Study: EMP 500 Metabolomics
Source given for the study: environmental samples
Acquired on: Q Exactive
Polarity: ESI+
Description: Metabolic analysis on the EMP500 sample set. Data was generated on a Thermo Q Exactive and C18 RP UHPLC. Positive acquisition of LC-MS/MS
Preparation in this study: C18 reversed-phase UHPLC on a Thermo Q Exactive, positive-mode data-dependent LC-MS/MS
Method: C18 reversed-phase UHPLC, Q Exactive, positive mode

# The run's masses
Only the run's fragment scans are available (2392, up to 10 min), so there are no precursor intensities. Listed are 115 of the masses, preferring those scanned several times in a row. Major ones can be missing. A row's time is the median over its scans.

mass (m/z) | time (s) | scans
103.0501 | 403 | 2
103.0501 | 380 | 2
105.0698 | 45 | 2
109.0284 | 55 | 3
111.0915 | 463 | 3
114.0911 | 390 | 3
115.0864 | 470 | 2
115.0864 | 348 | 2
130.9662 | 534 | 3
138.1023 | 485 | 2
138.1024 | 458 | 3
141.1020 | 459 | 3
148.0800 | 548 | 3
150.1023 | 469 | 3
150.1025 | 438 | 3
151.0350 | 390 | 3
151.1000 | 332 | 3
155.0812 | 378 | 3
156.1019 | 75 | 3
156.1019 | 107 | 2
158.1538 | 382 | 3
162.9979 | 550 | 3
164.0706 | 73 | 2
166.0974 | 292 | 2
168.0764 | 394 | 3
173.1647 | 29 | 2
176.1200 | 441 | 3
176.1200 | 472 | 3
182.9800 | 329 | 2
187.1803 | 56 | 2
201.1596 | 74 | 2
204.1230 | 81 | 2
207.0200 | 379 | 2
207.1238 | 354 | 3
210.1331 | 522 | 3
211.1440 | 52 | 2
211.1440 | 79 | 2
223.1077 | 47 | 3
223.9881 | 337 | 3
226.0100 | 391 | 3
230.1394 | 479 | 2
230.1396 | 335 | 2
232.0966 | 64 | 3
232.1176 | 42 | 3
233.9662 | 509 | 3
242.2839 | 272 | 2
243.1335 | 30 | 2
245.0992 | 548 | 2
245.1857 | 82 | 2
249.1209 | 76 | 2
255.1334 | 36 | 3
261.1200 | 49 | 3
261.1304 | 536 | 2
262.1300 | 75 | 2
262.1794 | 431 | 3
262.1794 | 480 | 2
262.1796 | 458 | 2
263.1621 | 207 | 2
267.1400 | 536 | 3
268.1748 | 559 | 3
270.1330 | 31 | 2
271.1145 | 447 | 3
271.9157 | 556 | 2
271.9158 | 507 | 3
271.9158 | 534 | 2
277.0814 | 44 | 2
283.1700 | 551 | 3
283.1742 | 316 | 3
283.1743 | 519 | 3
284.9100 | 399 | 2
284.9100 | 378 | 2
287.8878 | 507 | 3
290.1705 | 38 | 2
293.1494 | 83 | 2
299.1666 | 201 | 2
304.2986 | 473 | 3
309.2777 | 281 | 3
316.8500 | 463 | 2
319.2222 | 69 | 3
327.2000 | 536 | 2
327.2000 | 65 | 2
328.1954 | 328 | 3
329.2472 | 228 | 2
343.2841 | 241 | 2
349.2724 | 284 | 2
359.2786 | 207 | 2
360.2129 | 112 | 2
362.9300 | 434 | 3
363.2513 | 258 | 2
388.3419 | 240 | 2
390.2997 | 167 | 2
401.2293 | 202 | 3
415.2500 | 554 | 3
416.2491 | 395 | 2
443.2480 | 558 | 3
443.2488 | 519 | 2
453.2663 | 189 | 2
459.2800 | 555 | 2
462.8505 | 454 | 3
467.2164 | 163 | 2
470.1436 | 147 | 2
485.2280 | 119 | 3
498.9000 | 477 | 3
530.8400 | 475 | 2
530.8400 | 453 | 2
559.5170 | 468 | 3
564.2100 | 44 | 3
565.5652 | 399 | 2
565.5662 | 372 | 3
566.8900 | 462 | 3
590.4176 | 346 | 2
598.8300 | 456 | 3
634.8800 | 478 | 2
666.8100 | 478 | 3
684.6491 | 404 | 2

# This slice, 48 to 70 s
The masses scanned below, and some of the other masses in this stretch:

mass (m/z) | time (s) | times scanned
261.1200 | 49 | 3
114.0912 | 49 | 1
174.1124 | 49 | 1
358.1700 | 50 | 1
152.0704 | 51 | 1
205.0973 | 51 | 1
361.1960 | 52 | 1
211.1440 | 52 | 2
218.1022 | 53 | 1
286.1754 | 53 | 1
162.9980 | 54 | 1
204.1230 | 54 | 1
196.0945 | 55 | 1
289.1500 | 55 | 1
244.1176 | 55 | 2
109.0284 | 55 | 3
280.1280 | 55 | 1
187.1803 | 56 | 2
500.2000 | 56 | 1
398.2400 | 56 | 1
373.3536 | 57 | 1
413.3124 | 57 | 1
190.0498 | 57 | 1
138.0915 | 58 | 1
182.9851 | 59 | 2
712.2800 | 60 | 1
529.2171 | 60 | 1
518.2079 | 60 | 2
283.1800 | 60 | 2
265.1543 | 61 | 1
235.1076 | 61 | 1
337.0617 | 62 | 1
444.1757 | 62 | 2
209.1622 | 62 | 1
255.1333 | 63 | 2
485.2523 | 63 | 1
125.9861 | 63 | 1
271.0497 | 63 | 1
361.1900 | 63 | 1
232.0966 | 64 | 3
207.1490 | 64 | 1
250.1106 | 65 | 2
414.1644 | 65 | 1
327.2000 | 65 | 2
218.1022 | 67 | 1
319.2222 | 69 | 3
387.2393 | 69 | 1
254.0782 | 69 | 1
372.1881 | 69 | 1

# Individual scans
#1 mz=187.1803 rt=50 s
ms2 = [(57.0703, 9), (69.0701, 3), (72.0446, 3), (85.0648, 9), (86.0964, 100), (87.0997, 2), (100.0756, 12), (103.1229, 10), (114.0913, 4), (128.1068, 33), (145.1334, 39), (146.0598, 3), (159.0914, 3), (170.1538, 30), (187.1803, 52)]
Likely formula C10H22N2O ([M+H]+, ion C10H23N2O+). Confidence 0.94.
Peak formulas, by exact mass:
- 57.0703 C4H9+
- 85.0648 C5H9O+
- 86.0964 C5H12N+
- 100.0756 C5H10NO+
- 103.1229 C5H15N2+
- 114.0913 C6H12NO+
- 128.1068 C7H14NO+
- 145.1334 C7H17N2O+
- 170.1538 C10H20NO+
- 187.1803 C10H23N2O+ precursor
Candidates for C10H22N2O [M+H]+, with the chance of each:
- C5:0 Cadaverine, CCCCC(=O)NCCCCCN (in silico) (0.06)
- N-(5-aminopentyl)-3-methylbutanamide, CC(C)CC(=O)NCCCCCN (in silico) (0.05)
- not listed (0.89)

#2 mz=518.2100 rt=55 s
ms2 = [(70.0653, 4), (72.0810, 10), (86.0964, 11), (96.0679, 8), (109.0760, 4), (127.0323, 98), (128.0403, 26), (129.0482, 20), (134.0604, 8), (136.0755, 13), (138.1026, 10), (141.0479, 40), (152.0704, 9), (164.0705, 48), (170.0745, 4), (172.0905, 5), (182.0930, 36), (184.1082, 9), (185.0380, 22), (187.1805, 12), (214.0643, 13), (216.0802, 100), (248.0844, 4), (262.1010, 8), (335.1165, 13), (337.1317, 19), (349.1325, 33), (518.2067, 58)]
Tentative formulas, best first: C29H32N3O4S+ 0.19. Low-mass fragments fit 152.0704 C8H10NO2+, 138.1026 C7H12N3+, 86.0964 C5H12N+, 72.0810 C4H10N+.

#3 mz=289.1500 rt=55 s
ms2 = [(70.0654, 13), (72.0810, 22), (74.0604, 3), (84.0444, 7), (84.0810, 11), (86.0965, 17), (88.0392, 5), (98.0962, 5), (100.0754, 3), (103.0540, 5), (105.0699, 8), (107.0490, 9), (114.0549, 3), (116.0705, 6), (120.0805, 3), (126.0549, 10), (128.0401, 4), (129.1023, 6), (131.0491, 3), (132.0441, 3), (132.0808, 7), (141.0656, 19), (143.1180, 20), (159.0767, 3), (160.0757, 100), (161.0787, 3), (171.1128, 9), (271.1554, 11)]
Tentative formulas, best first: C11H21N4O5+ 0.31. Low-mass fragments fit 171.1128 C8H15N2O2+, 143.1180 C7H15N2O+, 141.0656 C6H9N2O2+, 132.0808 C9H10N+, 129.1023 C6H13N2O+, 126.0549 C6H8NO2+, 116.0705 C5H10NO2+, 88.0392 C3H6NO2+, 86.0965 C5H12N+, 84.0810 C5H10N+, 84.0444 C4H6NO+, 72.0810 C4H10N+, 70.0654 C4H8N+.

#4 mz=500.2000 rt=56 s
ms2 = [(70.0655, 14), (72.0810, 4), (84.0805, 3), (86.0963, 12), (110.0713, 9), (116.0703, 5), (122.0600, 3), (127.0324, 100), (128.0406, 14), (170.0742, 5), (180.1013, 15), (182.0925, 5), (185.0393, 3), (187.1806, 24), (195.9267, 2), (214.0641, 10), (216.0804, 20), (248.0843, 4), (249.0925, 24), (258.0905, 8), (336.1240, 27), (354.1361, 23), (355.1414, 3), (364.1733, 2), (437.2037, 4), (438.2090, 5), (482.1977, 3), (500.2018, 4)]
Tentative formulas, best first: C29H30N3O3S+ 0.21. Low-mass fragments fit 110.0713 C5H8N3+, 86.0963 C5H12N+, 70.0655 C4H8N+.

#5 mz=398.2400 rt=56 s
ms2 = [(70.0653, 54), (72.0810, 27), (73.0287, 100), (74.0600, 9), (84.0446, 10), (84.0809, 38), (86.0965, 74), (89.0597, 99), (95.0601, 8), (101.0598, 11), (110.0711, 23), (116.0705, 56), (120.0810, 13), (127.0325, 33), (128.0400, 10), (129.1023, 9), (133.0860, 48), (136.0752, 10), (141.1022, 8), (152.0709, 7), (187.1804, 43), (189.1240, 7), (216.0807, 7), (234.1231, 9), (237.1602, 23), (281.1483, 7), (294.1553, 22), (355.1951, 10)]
Tentative formulas, best first: C18H32N5O5+ 0.18. Low-mass fragments fit 152.0709 C8H10NO2+, 141.1022 C7H13N2O+, 133.0860 C6H13O3+, 129.1023 C6H13N2O+, 120.0810 C8H10N+, 116.0705 C5H10NO2+, 110.0711 C5H8N3+, 101.0598 C5H9O2+, 95.0601 C5H7N2+, 89.0597 C4H9O2+, 86.0965 C5H12N+, 84.0809 C5H10N+, 84.0446 C4H6NO+, 74.0600 C3H8NO+, 73.0287 C3H5O2+, 72.0810 C4H10N+, 70.0653 C4H8N+.

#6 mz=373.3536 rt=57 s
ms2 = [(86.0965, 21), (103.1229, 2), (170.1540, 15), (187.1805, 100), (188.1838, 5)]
Comes out with scan 1, and the two masses fit one molecule, C10H22N2O, as [M+H]+ there and [2M+H]+ here. So this ion is probably C20H45N4O2+.
Peak formulas, by exact mass:
- 86.0965 C5H12N+
- 170.1540 C10H20NO+
- 187.1805 C10H23N2O+

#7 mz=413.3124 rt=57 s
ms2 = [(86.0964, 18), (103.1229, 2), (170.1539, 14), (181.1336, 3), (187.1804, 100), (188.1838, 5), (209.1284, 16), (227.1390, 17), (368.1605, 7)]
Tentative formulas, best first: C21H41N4O4+ 0.49. Low-mass fragments fit 170.1539 C10H20NO+, 86.0964 C5H12N+.

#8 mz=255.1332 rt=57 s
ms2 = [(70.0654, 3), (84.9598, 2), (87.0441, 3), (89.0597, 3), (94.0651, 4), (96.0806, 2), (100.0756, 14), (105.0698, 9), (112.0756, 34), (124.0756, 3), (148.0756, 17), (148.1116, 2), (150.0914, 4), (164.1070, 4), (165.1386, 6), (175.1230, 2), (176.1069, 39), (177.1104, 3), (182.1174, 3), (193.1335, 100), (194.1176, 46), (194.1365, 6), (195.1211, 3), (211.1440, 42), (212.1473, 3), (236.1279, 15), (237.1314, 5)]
Likely formula C12H18N2O4 ([M+H]+, ion C12H19N2O4+). Confidence 0.82.
Peak formulas, by exact mass:
- 100.0756 C5H10NO+
- 105.0698 C8H9+
- 112.0756 C6H10NO+
- 148.0756 C9H10NO+
- 150.0914 C9H12NO+
- 165.1386 C10H17N2+
- 176.1069 C11H14NO+
- 193.1335 C11H17N2O+
- 194.1176 C11H16NO2+
- 211.1440 C11H19N2O2+

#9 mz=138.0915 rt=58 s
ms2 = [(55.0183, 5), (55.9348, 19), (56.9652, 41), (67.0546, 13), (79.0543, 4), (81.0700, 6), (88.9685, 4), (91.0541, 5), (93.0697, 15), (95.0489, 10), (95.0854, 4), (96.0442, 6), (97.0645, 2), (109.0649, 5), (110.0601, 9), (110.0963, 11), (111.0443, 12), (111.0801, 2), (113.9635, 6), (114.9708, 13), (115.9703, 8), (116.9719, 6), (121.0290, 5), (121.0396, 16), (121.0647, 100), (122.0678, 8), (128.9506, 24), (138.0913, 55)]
Composition C8H12NO+; not identified further. Confidence 0.97.
Peak formulas, by exact mass:
- 55.0183 C3H3O+
- 67.0546 C5H7+
- 79.0543 C6H7+
- 81.0700 C6H9+
- 91.0541 C7H7+
- 93.0697 C7H9+
- 95.0489 C6H7O+
- 95.0854 C7H11+
- 96.0442 C5H6NO+
- 109.0649 C7H9O+
- 110.0601 C6H8NO+
- 110.0963 C7H12N+
- 121.0647 C8H9O+
- 138.0913 C8H12NO+ precursor

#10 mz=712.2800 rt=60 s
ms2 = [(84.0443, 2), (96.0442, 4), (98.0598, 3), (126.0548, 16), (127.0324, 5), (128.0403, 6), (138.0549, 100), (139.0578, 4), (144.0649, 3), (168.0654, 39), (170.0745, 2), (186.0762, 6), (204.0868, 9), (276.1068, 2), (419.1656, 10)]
Likely formula C28H45N3O18 ([M+H]+, ion C28H46N3O18+). Confidence 0.74.
Peak formulas, by exact mass:
- 126.0548 C6H8NO2+
- 138.0549 C7H8NO2+
- 168.0654 C8H10NO3+
- 186.0762 C8H12NO4+
- 204.0868 C8H14NO5+
- 419.1656 C17H27N2O10+

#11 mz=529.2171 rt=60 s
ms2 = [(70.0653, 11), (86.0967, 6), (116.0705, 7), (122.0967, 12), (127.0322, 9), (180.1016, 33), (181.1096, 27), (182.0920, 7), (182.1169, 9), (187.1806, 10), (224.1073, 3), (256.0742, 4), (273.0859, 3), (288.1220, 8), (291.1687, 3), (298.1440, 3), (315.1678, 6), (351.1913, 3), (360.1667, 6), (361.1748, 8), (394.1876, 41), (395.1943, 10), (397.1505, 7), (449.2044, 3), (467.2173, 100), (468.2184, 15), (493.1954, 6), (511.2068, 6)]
Ion formula probably C27H33N2O9+. Confidence 0.59.
Peak formulas, by exact mass:
- 70.0653 C4H8N+
- 86.0967 C5H12N+
- 116.0705 C5H10NO2+
- 122.0967 C8H12N+
- 180.1016 C10H14NO2+
- 181.1096 C10H15NO2+•
- 182.1169 C10H16NO2+
- 187.1806 C10H23N2O+
- 288.1220 C16H18NO4+
- 360.1667 C16H26NO8+
- 361.1748 C19H25N2O5+
- 394.1876 C20H28NO7+
- 395.1943 C20H29NO7+•
- 397.1505 C19H25O9+
- 467.2173 C26H31N2O6+
- 493.1954 C27H29N2O7+
- 511.2068 C27H31N2O8+

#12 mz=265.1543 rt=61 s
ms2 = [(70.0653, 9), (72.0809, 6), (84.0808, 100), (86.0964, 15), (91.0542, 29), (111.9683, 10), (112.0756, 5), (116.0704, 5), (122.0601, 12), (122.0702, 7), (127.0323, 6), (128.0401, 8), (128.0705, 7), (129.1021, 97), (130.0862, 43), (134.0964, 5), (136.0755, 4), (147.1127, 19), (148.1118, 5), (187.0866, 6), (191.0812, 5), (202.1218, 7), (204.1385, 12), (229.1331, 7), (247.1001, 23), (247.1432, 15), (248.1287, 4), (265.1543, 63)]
Likely formula C14H20N2O3 ([M+H]+, ion C14H21N2O3+). Confidence 0.94. Class: Carboxylic acids and derivatives.
Peak formulas, by exact mass:
- 70.0653 C4H8N+
- 72.0809 C4H10N+
- 84.0808 C5H10N+
- 86.0964 C5H12N+
- 91.0542 C7H7+
- 112.0756 C6H10NO+
- 116.0704 C5H10NO2+
- 122.0601 C7H8NO+
- 128.0705 C6H10NO2+
- 129.1021 C6H13N2O+
- 130.0862 C6H12NO2+
- 134.0964 C9H12N+
- 136.0755 C8H10NO+
- 147.1127 C6H15N2O2+
- 148.1118 C10H14N+
- 187.0866 C11H11N2O+
- 191.0812 C10H11N2O2+
- 202.1218 C13H16NO+
- 204.1385 C13H18NO+
- 229.1331 C14H17N2O+
- 247.1432 C14H19N2O2+
- 248.1287 C14H18NO3+
- 265.1543 C14H21N2O3+ precursor
Candidates for C14H20N2O3 [M+H]+, with the chance of each:
- 6-amino-2-[(2-phenylacetyl)amino]hexanoic acid, NCCCCC(NC(=O)Cc1ccccc1)C(=O)O (in silico) (0.12)
- not listed (0.88)

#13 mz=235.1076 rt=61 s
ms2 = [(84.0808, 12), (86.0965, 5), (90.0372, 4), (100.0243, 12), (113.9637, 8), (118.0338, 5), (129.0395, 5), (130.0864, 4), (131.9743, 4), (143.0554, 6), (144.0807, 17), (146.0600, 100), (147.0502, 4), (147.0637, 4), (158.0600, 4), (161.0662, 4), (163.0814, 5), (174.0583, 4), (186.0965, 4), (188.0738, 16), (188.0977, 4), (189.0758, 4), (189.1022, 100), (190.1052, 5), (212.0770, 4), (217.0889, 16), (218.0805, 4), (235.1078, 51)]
Likely formula C12H14N2O3 ([M+H]+, ion C12H15N2O3+). Confidence 0.85.
Peak formulas, by exact mass:
- 84.0808 C5H10N+
- 144.0807 C10H10N+
- 146.0600 C9H8NO+
- 158.0600 C10H8NO+
- 189.1022 C11H13N2O+
- 218.0805 C12H12NO3+
- 235.1078 C12H15N2O3+ precursor
Candidates for C12H14N2O3 [M+H]+, with the chance of each:
- 2-amino-4-(5-hydroxy-1H-indol-3-yl)butanoic acid, NC(CCc1c[nH]c2ccc(O)cc12)C(=O)O (0.14)
- not listed (0.86)

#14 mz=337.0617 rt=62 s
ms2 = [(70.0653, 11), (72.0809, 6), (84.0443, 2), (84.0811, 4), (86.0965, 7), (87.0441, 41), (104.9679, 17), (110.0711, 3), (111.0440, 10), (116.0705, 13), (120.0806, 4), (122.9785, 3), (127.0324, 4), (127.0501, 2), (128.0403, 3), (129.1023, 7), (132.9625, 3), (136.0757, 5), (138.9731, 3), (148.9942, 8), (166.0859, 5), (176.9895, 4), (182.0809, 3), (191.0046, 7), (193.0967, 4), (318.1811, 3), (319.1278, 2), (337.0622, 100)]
Precursor loses C6H10O4 to 191.0046. Low-mass fragments fit 136.0757 C8H10NO+, 129.1023 C6H13N2O+, 127.0501 C5H7N2O2+, 120.0806 C8H10N+, 116.0705 C5H10NO2+, 111.0440 C6H7O2+, 110.0711 C5H8N3+, 87.0441 C4H7O2+, 86.0965 C5H12N+, 84.0811 C5H10N+, 84.0443 C4H6NO+, 72.0809 C4H10N+, 70.0653 C4H8N+.

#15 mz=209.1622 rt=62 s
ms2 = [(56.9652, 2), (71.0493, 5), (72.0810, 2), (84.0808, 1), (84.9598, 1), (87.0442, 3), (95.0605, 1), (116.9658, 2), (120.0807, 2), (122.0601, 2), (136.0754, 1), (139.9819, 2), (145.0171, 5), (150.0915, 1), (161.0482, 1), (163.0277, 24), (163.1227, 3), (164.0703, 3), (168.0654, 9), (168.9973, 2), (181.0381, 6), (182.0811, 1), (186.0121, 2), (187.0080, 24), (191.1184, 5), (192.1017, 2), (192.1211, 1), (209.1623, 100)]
Composition C10H22N2NaO+; not identified further. Another ion of the same compound would help confirm this.

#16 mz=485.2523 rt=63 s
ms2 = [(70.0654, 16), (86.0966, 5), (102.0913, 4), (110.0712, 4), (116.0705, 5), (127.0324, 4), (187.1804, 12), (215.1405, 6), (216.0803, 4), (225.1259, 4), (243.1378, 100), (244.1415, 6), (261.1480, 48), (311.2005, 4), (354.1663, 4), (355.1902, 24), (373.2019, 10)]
Low-mass fragments fit 86.0966 C5H12N+, 70.0654 C4H8N+.

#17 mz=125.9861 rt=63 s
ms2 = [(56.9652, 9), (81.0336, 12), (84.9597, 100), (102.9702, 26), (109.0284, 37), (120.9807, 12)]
Probably not a sample metabolite as such: calcium adduct ion, CaC3H4NO2+. Confidence 0.65.

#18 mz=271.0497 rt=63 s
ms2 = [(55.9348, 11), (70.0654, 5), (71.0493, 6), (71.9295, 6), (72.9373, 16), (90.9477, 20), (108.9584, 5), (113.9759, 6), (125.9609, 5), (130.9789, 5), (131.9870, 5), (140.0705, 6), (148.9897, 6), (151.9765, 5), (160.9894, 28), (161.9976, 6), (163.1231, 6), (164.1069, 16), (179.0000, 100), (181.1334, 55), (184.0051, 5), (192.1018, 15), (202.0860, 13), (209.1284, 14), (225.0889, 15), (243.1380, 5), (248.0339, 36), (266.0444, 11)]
Probably not a sample metabolite as such: iron adduct ion, FeC10H17NO4+. Confidence 0.86.

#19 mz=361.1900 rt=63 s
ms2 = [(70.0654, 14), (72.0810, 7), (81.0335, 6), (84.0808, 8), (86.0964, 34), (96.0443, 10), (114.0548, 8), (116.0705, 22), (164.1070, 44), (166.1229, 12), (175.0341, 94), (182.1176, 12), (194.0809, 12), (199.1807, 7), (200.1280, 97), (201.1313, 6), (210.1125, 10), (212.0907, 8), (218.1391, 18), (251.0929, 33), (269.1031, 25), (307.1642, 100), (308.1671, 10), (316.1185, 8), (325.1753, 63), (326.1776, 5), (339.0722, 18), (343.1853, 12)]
Low-mass fragments fit 166.1229 C10H16NO+, 164.1070 C10H14NO+, 116.0705 C5H10NO2+, 114.0548 C5H8NO2+, 96.0443 C5H6NO+, 86.0964 C5H12N+, 84.0808 C5H10N+, 81.0335 C5H5O+, 72.0810 C4H10N+, 70.0654 C4H8N+.

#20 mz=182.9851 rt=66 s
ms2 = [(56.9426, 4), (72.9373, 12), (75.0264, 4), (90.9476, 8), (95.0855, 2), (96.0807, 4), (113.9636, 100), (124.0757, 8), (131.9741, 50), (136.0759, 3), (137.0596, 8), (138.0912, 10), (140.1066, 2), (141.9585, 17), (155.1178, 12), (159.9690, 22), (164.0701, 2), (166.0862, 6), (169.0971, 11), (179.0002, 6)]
Reads as inorganic or metal-containing ion. Confidence 0.80.

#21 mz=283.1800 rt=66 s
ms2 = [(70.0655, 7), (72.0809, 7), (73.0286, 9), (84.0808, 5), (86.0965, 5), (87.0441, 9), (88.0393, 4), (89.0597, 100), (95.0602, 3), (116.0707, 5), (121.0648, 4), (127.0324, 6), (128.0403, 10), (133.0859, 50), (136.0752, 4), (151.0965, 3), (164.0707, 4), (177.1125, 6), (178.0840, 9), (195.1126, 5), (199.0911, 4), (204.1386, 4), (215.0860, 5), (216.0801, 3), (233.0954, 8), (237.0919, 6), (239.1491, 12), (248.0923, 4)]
Low-mass fragments fit 133.0859 C6H13O3+, 89.0597 C4H9O2+, 86.0965 C5H12N+, 84.0808 C5H10N+, 73.0286 C3H5O2+, 72.0809 C4H10N+, 70.0655 C4H8N+.

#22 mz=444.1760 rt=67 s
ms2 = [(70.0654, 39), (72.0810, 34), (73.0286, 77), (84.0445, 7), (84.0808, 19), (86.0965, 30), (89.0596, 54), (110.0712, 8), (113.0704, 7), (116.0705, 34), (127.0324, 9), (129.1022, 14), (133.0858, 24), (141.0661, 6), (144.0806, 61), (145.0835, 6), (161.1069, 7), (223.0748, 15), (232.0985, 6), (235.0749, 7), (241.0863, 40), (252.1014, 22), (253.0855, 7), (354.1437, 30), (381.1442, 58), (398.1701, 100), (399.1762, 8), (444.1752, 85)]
Ion formula probably C22H26N3O7+. Confidence 0.62.
Peak formulas, by exact mass:
- 70.0654 C4H8N+
- 72.0810 C4H10N+
- 73.0286 C3H5O2+
- 84.0445 C4H6NO+
- 84.0808 C5H10N+
- 86.0965 C5H12N+
- 89.0596 C4H9O2+
- 110.0712 C5H8N3+
- 113.0704 C5H9N2O+
- 116.0705 C5H10NO2+
- 129.1022 C6H13N2O+
- 133.0858 C6H13O3+
- 141.0661 C6H9N2O2+
- 144.0806 C10H10N+
- 161.1069 C10H13N2+
- 223.0748 C15H11O2+
- 235.0749 C16H11O2+
- 241.0863 C15H13O3+
- 252.1014 C16H14NO2+
- 253.0855 C16H13O3+
- 354.1437 C19H20N3O4+
- 381.1442 C21H21N2O5+
- 398.1701 C21H24N3O5+
- 444.1752 C22H26N3O7+ precursor

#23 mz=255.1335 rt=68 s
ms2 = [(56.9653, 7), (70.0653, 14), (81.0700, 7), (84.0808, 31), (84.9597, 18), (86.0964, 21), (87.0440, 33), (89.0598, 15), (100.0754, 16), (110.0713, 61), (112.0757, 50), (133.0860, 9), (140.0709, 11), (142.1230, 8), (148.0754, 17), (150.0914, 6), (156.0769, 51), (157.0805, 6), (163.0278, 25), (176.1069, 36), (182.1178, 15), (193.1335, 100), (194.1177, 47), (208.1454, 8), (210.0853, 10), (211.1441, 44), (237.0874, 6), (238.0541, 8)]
Likely formula C12H18N2O4 ([M+H]+, ion C12H19N2O4+). Confidence 0.75.
Peak formulas, by exact mass:
- 70.0653 C4H8N+
- 81.0700 C6H9+
- 84.0808 C5H10N+
- 86.0964 C5H12N+
- 87.0440 C4H7O2+
- 89.0598 C4H9O2+
- 100.0754 C5H10NO+
- 112.0757 C6H10NO+
- 133.0860 C6H13O3+
- 140.0709 C7H10NO2+
- 142.1230 C8H16NO+
- 148.0754 C9H10NO+
- 150.0914 C9H12NO+
- 176.1069 C11H14NO+
- 182.1178 C10H16NO2+
- 193.1335 C11H17N2O+
- 194.1177 C11H16NO2+
- 211.1441 C11H19N2O2+

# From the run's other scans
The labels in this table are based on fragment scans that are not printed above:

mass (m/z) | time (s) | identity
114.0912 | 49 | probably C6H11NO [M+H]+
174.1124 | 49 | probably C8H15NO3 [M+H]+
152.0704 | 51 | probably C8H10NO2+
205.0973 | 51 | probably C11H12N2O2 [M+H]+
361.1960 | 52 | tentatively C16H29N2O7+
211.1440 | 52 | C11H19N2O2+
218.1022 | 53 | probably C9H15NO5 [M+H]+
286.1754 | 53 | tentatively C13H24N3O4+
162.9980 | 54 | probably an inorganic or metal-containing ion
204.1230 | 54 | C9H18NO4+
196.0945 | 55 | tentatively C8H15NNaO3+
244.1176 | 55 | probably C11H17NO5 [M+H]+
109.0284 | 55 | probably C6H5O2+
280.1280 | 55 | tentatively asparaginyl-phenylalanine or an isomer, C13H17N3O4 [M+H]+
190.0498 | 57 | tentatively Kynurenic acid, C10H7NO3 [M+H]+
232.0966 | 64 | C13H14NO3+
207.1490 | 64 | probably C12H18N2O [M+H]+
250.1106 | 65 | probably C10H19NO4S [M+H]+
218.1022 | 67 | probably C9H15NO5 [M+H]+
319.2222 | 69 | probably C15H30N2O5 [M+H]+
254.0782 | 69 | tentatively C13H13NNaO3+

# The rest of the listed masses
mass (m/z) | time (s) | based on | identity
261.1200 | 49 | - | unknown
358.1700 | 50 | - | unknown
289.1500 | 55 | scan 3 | unknown
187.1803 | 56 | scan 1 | probably C10H22N2O [M+H]+
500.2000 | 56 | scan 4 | unknown
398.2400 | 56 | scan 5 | unknown
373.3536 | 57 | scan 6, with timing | probably [2M+H]+ of the molecule that gives 187.1803 (C10H22N2O)
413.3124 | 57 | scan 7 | unknown
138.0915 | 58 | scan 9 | C8H12NO+
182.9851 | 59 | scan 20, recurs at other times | probably an inorganic or metal-containing ion (perhaps background, or a peak's tail)
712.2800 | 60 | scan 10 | probably C28H45N3O18 [M+H]+
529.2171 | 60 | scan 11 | tentatively C27H33N2O9+
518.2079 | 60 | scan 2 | unknown
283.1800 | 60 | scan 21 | unknown
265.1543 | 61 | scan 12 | probably C14H20N2O3 [M+H]+
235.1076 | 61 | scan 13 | probably C12H14N2O3 [M+H]+
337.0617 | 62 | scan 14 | unknown
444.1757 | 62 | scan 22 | tentatively C22H26N3O7+
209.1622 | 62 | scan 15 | probably C10H22N2NaO+
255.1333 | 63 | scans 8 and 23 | probably C12H18N2O4 [M+H]+
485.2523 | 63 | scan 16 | unknown
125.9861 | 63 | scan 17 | probably a calcium adduct ion
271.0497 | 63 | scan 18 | probably an iron adduct ion
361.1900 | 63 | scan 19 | unknown
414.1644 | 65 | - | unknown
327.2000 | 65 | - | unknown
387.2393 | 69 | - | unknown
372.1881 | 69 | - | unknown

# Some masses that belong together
- At 56 s, 2 masses probably come from one molecule, C10H22N2O: 187.1803 [M+H]+ and 373.3536 [2M+H]+.